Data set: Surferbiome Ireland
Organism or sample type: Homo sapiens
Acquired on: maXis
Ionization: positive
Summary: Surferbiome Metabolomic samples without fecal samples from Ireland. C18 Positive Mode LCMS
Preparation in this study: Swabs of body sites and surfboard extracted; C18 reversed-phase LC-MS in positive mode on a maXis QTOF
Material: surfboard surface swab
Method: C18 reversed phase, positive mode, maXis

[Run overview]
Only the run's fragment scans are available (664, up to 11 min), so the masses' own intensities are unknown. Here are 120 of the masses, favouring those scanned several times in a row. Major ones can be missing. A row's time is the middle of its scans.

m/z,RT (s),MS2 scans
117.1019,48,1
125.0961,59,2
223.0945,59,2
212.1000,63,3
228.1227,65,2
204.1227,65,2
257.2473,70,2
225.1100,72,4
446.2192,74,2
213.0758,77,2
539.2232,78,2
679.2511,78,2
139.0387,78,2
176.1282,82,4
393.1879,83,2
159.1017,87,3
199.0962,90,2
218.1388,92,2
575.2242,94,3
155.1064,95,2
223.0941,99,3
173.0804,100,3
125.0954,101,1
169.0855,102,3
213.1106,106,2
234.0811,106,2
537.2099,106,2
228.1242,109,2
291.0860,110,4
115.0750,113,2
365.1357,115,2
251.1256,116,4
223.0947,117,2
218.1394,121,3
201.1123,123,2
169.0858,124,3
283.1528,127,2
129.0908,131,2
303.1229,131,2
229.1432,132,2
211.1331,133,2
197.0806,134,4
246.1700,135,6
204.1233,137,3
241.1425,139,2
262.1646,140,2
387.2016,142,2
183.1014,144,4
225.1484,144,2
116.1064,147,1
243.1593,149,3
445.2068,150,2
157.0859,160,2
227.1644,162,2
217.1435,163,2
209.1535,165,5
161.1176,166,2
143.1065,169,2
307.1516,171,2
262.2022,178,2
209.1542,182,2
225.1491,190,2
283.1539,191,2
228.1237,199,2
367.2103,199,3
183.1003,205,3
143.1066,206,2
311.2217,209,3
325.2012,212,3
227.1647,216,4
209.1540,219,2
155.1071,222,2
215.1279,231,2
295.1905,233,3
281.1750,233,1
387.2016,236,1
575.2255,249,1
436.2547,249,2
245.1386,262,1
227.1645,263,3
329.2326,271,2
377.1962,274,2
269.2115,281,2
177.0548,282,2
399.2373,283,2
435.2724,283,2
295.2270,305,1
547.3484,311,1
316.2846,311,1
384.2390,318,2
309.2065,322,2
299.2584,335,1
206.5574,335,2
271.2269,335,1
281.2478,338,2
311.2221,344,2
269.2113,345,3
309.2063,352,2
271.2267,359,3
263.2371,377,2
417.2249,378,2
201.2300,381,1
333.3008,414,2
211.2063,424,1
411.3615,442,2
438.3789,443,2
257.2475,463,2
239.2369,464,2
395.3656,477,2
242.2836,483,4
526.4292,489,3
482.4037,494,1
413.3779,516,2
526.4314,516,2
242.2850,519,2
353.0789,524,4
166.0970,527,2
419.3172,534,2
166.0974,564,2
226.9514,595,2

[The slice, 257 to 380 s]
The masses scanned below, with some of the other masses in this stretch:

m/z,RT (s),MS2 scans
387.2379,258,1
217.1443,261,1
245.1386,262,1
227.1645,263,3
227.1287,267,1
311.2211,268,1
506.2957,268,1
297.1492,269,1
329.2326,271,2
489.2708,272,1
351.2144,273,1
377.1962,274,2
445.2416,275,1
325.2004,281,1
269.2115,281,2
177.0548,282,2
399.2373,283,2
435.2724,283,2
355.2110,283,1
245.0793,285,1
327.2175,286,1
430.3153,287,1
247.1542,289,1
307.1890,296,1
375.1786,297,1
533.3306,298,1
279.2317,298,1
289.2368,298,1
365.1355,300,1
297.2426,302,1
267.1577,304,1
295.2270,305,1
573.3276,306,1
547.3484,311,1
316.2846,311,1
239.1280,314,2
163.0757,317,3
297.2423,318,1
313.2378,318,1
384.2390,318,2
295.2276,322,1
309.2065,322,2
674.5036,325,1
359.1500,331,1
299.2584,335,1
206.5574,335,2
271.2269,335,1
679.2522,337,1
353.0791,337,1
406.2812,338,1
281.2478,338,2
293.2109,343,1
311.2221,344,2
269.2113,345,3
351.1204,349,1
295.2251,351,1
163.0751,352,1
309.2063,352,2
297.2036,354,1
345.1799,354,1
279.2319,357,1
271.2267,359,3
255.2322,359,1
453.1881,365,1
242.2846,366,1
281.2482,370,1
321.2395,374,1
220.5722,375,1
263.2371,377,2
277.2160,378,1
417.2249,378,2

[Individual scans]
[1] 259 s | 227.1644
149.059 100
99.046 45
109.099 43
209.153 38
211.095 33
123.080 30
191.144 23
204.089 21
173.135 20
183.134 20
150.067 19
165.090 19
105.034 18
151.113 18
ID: Tentative composition C13H23O3+. Some main peaks are unassigned, so the spectrum may be mixed.

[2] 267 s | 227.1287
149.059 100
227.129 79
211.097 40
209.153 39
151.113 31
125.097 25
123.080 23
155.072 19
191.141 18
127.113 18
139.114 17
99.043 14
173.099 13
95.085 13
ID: Tentative composition C12H19O4+. Estimated probability 0.90.
Peak assignments: 227.129 = precursor | 211.097 = C11H15O4+ (CH4 lost) | 151.113 = C10H15O+ (C2H4O3 lost) | 149.059 = C9H9O2+ | 125.097 = C8H13O+ | 123.080 = C8H11O+ | 99.043 = C5H7O2+ | 95.085 = C7H11+

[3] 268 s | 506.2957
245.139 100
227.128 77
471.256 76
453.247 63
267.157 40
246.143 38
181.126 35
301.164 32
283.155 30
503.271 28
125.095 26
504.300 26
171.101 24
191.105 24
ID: Tentative composition C24H44NO10+. Another ion of the same compound would help confirm this. Estimated probability 0.56.
Peak assignments: 471.256 = C24H39O9+ (H2O + NH3 lost) | 453.247 = C24H37O8+ (2 H2O + NH3 lost) | 301.164 = C15H25O6+ | 283.155 = C15H23O5+ | 245.139 = C12H21O5+ | 227.128 = C12H19O4+ | 171.101 = C9H15O3+ | 125.095 = C8H13O+

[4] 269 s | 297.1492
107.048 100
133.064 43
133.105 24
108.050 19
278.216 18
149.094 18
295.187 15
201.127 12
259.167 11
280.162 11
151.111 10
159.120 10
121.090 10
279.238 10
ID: Ion C19H21O3+, likely [M+H]+ of C19H20O3; structure open.

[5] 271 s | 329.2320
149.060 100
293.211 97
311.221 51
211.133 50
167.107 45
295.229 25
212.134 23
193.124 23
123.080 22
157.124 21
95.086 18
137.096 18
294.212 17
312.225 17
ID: Composition C18H33O5+; not identified further. Estimated probability 0.98.
Peak assignments: 311.221 = C18H31O4+ (H2O lost) | 293.211 = C18H29O3+ (2 H2O lost) | 211.133 = C12H19O3+ | 167.107 = C10H15O2+ | 149.060 = C9H9O2+ | 137.096 = C9H13O+ | 123.080 = C8H11O+ | 95.086 = C7H11+

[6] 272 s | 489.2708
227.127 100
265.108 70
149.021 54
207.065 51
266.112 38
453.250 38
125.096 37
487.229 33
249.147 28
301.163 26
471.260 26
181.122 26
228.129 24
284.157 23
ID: Tentative composition C24H41O10+. This scan alone may not settle the call.

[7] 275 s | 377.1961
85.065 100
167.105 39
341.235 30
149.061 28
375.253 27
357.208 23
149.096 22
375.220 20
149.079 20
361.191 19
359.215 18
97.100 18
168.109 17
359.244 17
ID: Tentative composition C21H29O6+. Some main peaks are unassigned, so the spectrum may be mixed.

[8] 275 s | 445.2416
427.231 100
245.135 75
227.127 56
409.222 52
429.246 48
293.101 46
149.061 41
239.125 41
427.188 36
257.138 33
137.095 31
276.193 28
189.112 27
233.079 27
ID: Candidate ion formulas, none certain: C20H38NaO9+ 0.62. The first would be C20H38O9 as [M+Na]+. Assuming C20H38NaO9+: fragment formulas: 427.231 C20H36NaO8+, 257.138 C13H21O5+, 245.135 C10H22NaO5+, 239.125 C11H20NaO4+, 227.127 C12H19O4+, 189.112 C9H17O4+, 149.061 C9H9O2+, 137.095 C9H13O+. Precursor loses H2O to 427.231.

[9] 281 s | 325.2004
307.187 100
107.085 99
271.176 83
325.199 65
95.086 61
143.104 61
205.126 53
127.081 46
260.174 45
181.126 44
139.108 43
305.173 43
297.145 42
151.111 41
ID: Tentative composition C18H29O5+. This scan alone may not settle the call. Some main peaks are unassigned, so the spectrum may be mixed.

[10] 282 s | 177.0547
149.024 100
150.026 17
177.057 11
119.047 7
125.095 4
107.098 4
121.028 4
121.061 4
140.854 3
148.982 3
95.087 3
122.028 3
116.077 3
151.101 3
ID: Composition C10H9O3+; not identified further. This scan alone may not settle the call. Estimated probability 0.98.
Peak assignments: 149.024 = C8H5O3+ (C2H4 lost)
Ranked candidates for C10H10O4 [M+H-H2O]+: Monoethyl phthalate, CCOC(=O)c1ccccc1C(=O)O, p=32% | not listed, p=68%

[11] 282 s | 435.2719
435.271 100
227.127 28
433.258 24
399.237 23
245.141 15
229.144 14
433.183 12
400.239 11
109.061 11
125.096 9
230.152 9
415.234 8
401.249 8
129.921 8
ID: Small ions: 125.096 C8H13O+.

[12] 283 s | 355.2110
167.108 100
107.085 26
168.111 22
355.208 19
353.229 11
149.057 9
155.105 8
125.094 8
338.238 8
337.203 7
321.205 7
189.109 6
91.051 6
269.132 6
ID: Tentative composition C19H31O6+. This scan alone may not settle the call.

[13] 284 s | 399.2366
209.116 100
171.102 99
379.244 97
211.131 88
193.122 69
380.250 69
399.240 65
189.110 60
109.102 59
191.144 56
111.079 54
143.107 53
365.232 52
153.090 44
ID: Tentative composition C21H35O7+. This scan alone may not settle the call.

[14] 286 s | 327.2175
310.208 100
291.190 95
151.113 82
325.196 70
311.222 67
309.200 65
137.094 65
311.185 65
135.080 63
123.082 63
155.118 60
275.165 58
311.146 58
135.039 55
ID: Tentative composition C18H31O5+. Some main peaks are unassigned, so the spectrum may be mixed.

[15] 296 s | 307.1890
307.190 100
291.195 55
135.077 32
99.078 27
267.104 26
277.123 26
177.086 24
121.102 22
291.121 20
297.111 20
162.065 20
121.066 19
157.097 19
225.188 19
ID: Tentative composition C16H28NaO4+. Some main peaks are unassigned, so the spectrum may be mixed.

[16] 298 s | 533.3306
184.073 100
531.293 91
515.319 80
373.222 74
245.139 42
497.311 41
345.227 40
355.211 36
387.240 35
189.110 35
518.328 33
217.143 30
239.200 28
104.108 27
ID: Precursor loses H2O to 515.319, 2 H2O to 497.311.

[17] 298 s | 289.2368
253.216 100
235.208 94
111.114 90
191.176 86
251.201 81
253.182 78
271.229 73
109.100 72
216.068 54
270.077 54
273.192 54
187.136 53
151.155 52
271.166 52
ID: Tentative composition C16H33O4+. Some main peaks are unassigned, so the spectrum may be mixed.

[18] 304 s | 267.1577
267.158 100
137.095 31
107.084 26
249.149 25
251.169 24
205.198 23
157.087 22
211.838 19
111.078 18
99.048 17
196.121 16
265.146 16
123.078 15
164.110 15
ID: Tentative composition C15H23O4+. This spectrum alone may not be enough to confirm it. Some main peaks are unassigned, so the spectrum may be mixed.

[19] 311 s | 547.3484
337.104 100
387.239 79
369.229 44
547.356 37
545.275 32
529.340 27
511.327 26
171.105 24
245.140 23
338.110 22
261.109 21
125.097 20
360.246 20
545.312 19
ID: Tentative composition C28H51O10+. This scan alone may not settle the call.

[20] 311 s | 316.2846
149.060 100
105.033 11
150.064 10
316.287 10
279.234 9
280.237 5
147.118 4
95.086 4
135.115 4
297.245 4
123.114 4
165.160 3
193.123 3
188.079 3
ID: Tentative composition C18H38NO3+.

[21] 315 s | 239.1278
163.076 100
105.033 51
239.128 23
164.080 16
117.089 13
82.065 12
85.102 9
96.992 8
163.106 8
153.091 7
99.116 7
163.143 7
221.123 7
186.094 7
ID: Ion C13H19O4+, likely [M+H]+ of C13H18O4; structure open. Estimated probability 0.98. Class: Benzene and substituted derivatives.
Peak assignments: 239.128 = precursor | 163.076 = C10H11O2+ (C3H8O2 lost) | 153.091 = C9H13O2+ (C4H6O2 lost) | 105.033 = C7H5O+ | 99.116 = C7H15+ | 96.992 = C4HO3+ | 85.102 = C6H13+
Ranked candidates for C13H18O4 [M+H]+: 1-(2-hydroxypropoxy)propan-2-yl benzoate, CC(O)COCC(C)OC(=O)c1ccccc1, p=38% | 1-(1-hydroxypropan-2-yloxy)propan-2-yl benzoate, CC(CO)OCC(C)OC(=O)c1ccccc1, p=8% | not listed, p=54%

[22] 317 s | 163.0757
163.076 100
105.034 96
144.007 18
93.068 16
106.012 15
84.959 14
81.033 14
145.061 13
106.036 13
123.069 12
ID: Composition C10H11O2+; not identified further. May be an in-source fragment. Estimated probability 1.00.
Peak assignments: 163.076 = precursor | 105.034 = C7H5O+ (C3H6O lost) | 81.033 = C5H5O+ (C5H6O lost)

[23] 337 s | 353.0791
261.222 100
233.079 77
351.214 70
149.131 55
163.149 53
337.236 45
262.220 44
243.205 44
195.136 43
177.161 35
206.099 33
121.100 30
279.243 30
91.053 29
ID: Not annotated.

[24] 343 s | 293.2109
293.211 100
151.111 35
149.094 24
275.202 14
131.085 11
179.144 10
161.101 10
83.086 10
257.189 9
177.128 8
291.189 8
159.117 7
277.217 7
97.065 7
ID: Tentative composition C18H29O3+.

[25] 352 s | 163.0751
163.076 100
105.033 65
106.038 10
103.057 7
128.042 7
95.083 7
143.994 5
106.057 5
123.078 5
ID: Composition C10H11O2+; not identified further. This scan alone may not settle the call. Estimated probability 0.98.
Peak assignments: 163.076 = precursor | 105.033 = C7H5O+ (C3H6O lost)
Ranked candidates for C10H10O2 [M+H]+: Allyl benzoate, C=CCOC(=O)c1ccccc1, p=26% | Benzoylacetone, CC(=O)CC(=O)c1ccccc1, p=16% | cyclopropyl benzoate, O=C(OC1CC1)c1ccccc1, p=5% | 2-(oxiran-2-yl)-1-phenylethanone, O=C(CC1CO1)c1ccccc1, p=3% | not listed, p=50%

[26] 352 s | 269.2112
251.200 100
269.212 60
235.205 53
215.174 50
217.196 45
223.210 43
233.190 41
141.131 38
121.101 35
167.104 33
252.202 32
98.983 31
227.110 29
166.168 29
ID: Composition C16H29O3+; not identified further. Some main peaks are unassigned, so the spectrum may be mixed.

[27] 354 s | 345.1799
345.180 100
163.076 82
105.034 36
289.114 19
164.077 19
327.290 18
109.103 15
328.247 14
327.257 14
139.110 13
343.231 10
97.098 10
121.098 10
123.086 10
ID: Tentative composition C19H25N2O4+. This scan alone may not settle the call.

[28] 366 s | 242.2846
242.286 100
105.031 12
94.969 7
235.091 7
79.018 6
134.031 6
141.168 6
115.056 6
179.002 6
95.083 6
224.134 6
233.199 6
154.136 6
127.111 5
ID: Tentative composition C16H36N+.

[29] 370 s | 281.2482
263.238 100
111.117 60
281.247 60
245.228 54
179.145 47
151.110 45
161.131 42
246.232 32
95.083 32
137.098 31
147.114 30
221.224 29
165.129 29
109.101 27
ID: Composition C18H33O2+; not identified further. This scan alone may not settle the call. Some main peaks are unassigned, so the spectrum may be mixed.

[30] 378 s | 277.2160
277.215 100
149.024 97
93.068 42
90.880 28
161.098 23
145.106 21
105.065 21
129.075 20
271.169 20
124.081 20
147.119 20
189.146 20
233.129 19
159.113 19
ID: Tentative composition C18H29O2+. Some main peaks are unassigned, so the spectrum may be mixed.

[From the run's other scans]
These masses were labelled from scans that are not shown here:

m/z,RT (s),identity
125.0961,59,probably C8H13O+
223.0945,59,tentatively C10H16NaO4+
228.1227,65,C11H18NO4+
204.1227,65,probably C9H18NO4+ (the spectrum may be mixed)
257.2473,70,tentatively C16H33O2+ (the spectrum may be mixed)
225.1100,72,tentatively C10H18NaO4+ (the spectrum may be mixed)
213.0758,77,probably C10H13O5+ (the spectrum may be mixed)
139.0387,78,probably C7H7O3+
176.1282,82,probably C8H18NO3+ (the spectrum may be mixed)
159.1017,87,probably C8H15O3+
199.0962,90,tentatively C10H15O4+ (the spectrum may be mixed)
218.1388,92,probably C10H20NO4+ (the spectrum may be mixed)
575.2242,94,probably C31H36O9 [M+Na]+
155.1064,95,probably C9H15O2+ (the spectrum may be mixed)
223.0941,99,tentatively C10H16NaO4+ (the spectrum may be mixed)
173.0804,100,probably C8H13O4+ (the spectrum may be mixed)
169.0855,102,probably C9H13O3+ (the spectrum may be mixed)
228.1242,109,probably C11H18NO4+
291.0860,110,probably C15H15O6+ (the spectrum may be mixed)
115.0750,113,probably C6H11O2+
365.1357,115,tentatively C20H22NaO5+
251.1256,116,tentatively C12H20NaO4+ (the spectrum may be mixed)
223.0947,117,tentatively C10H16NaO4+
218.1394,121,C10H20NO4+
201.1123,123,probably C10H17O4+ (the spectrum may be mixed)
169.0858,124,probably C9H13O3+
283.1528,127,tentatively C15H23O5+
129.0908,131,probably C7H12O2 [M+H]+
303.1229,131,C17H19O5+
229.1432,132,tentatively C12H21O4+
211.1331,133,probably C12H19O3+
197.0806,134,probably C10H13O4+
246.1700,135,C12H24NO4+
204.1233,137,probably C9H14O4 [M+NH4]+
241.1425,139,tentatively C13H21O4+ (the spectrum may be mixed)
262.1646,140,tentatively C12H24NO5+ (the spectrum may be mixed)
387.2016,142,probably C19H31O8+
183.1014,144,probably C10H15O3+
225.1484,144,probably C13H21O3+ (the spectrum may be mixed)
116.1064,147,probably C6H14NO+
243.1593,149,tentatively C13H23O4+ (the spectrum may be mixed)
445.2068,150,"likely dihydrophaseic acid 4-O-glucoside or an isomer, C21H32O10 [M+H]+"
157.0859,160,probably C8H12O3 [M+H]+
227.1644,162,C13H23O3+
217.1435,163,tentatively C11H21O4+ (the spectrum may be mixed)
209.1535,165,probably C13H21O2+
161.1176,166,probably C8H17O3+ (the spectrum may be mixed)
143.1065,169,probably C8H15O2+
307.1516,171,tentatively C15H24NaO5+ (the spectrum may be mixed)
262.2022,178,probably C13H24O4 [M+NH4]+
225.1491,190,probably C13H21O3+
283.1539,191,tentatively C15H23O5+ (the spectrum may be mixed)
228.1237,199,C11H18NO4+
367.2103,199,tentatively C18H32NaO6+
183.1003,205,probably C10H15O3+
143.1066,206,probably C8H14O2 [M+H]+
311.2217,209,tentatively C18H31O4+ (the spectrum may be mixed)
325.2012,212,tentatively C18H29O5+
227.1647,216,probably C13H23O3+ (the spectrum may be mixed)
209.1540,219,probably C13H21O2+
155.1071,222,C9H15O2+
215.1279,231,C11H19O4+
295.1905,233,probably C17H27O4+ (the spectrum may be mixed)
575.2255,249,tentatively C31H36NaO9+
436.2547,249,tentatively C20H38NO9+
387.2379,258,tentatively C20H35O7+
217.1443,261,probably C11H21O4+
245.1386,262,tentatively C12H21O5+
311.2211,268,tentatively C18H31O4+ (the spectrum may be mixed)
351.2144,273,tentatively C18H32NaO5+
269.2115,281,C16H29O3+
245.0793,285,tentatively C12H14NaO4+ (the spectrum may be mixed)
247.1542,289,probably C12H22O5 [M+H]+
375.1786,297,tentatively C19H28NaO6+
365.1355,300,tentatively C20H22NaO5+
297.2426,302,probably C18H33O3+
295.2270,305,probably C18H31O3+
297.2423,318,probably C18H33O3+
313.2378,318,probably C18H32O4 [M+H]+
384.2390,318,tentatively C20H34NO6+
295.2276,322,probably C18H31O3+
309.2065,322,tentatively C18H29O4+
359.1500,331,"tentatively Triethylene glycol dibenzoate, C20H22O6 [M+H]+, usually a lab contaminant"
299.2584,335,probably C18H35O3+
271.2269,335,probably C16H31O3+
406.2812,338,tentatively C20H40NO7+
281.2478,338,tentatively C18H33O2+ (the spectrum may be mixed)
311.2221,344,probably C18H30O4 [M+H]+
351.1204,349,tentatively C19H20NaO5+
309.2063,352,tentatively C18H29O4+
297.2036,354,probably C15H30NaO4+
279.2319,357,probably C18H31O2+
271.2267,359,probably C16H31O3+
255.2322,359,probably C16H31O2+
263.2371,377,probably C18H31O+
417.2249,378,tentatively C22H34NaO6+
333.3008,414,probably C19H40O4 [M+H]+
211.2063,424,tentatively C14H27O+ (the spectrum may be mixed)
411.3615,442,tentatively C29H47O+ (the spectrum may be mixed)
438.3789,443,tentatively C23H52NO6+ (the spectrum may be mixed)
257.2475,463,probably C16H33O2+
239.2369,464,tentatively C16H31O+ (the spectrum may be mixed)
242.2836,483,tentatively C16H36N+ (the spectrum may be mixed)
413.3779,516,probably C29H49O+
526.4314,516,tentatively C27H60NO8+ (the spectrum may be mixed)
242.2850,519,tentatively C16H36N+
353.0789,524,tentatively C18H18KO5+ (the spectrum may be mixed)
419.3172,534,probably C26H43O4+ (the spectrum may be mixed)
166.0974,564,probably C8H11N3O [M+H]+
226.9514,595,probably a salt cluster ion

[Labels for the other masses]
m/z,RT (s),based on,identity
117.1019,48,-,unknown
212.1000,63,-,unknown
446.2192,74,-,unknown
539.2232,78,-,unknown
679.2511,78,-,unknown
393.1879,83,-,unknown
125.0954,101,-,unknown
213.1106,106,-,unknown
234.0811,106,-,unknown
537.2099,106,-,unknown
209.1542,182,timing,probably [M+H-2H2O]+ of the molecule that gives 262.2022 (C13H24O4)
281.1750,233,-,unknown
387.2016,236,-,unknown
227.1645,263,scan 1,tentatively C13H23O3+ (the spectrum may be mixed)
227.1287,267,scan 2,tentatively C12H19O4+
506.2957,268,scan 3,tentatively C24H44NO10+
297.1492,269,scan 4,probably C19H20O3 [M+H]+
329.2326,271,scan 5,C18H33O5+
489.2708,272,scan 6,tentatively C24H41O10+
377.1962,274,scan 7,tentatively C21H29O6+ (the spectrum may be mixed)
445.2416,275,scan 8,unknown
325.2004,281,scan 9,tentatively C18H29O5+ (the spectrum may be mixed)
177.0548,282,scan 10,probably C10H9O3+
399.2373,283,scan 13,tentatively C21H35O7+
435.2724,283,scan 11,unknown
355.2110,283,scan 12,tentatively C19H31O6+
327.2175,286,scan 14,tentatively C18H31O5+ (the spectrum may be mixed)
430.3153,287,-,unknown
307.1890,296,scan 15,tentatively C16H28NaO4+ (the spectrum may be mixed)
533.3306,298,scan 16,unknown
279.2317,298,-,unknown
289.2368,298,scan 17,tentatively C16H33O4+ (the spectrum may be mixed)
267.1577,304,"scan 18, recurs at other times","tentatively C15H23O4+ (the spectrum may be mixed) (perhaps background, or a peak's tail)"
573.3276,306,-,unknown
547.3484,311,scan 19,tentatively C28H51O10+
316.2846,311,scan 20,tentatively C18H38NO3+
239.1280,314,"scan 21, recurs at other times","probably C13H18O4 [M+H]+ (perhaps background, or a peak's tail)"
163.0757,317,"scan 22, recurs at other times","C10H11O2+ (perhaps background, or a peak's tail)"
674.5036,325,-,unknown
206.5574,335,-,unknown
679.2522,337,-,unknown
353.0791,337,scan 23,unknown
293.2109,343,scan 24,tentatively C18H29O3+
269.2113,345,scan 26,probably C16H29O3+ (the spectrum may be mixed)
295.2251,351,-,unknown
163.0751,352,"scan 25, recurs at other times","probably C10H11O2+ (perhaps background, or a peak's tail)"
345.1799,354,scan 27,tentatively C19H25N2O4+
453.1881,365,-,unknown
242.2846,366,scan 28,tentatively C16H36N+
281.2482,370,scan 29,probably C18H33O2+ (the spectrum may be mixed)
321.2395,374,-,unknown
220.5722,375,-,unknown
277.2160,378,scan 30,tentatively C18H29O2+ (the spectrum may be mixed)
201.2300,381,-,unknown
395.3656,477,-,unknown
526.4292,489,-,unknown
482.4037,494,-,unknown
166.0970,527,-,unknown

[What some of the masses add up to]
- At 178 s, 2 masses probably come from one molecule, C13H24O4: 262.2022 [M+NH4]+ and 209.1542 [M+H-2H2O]+.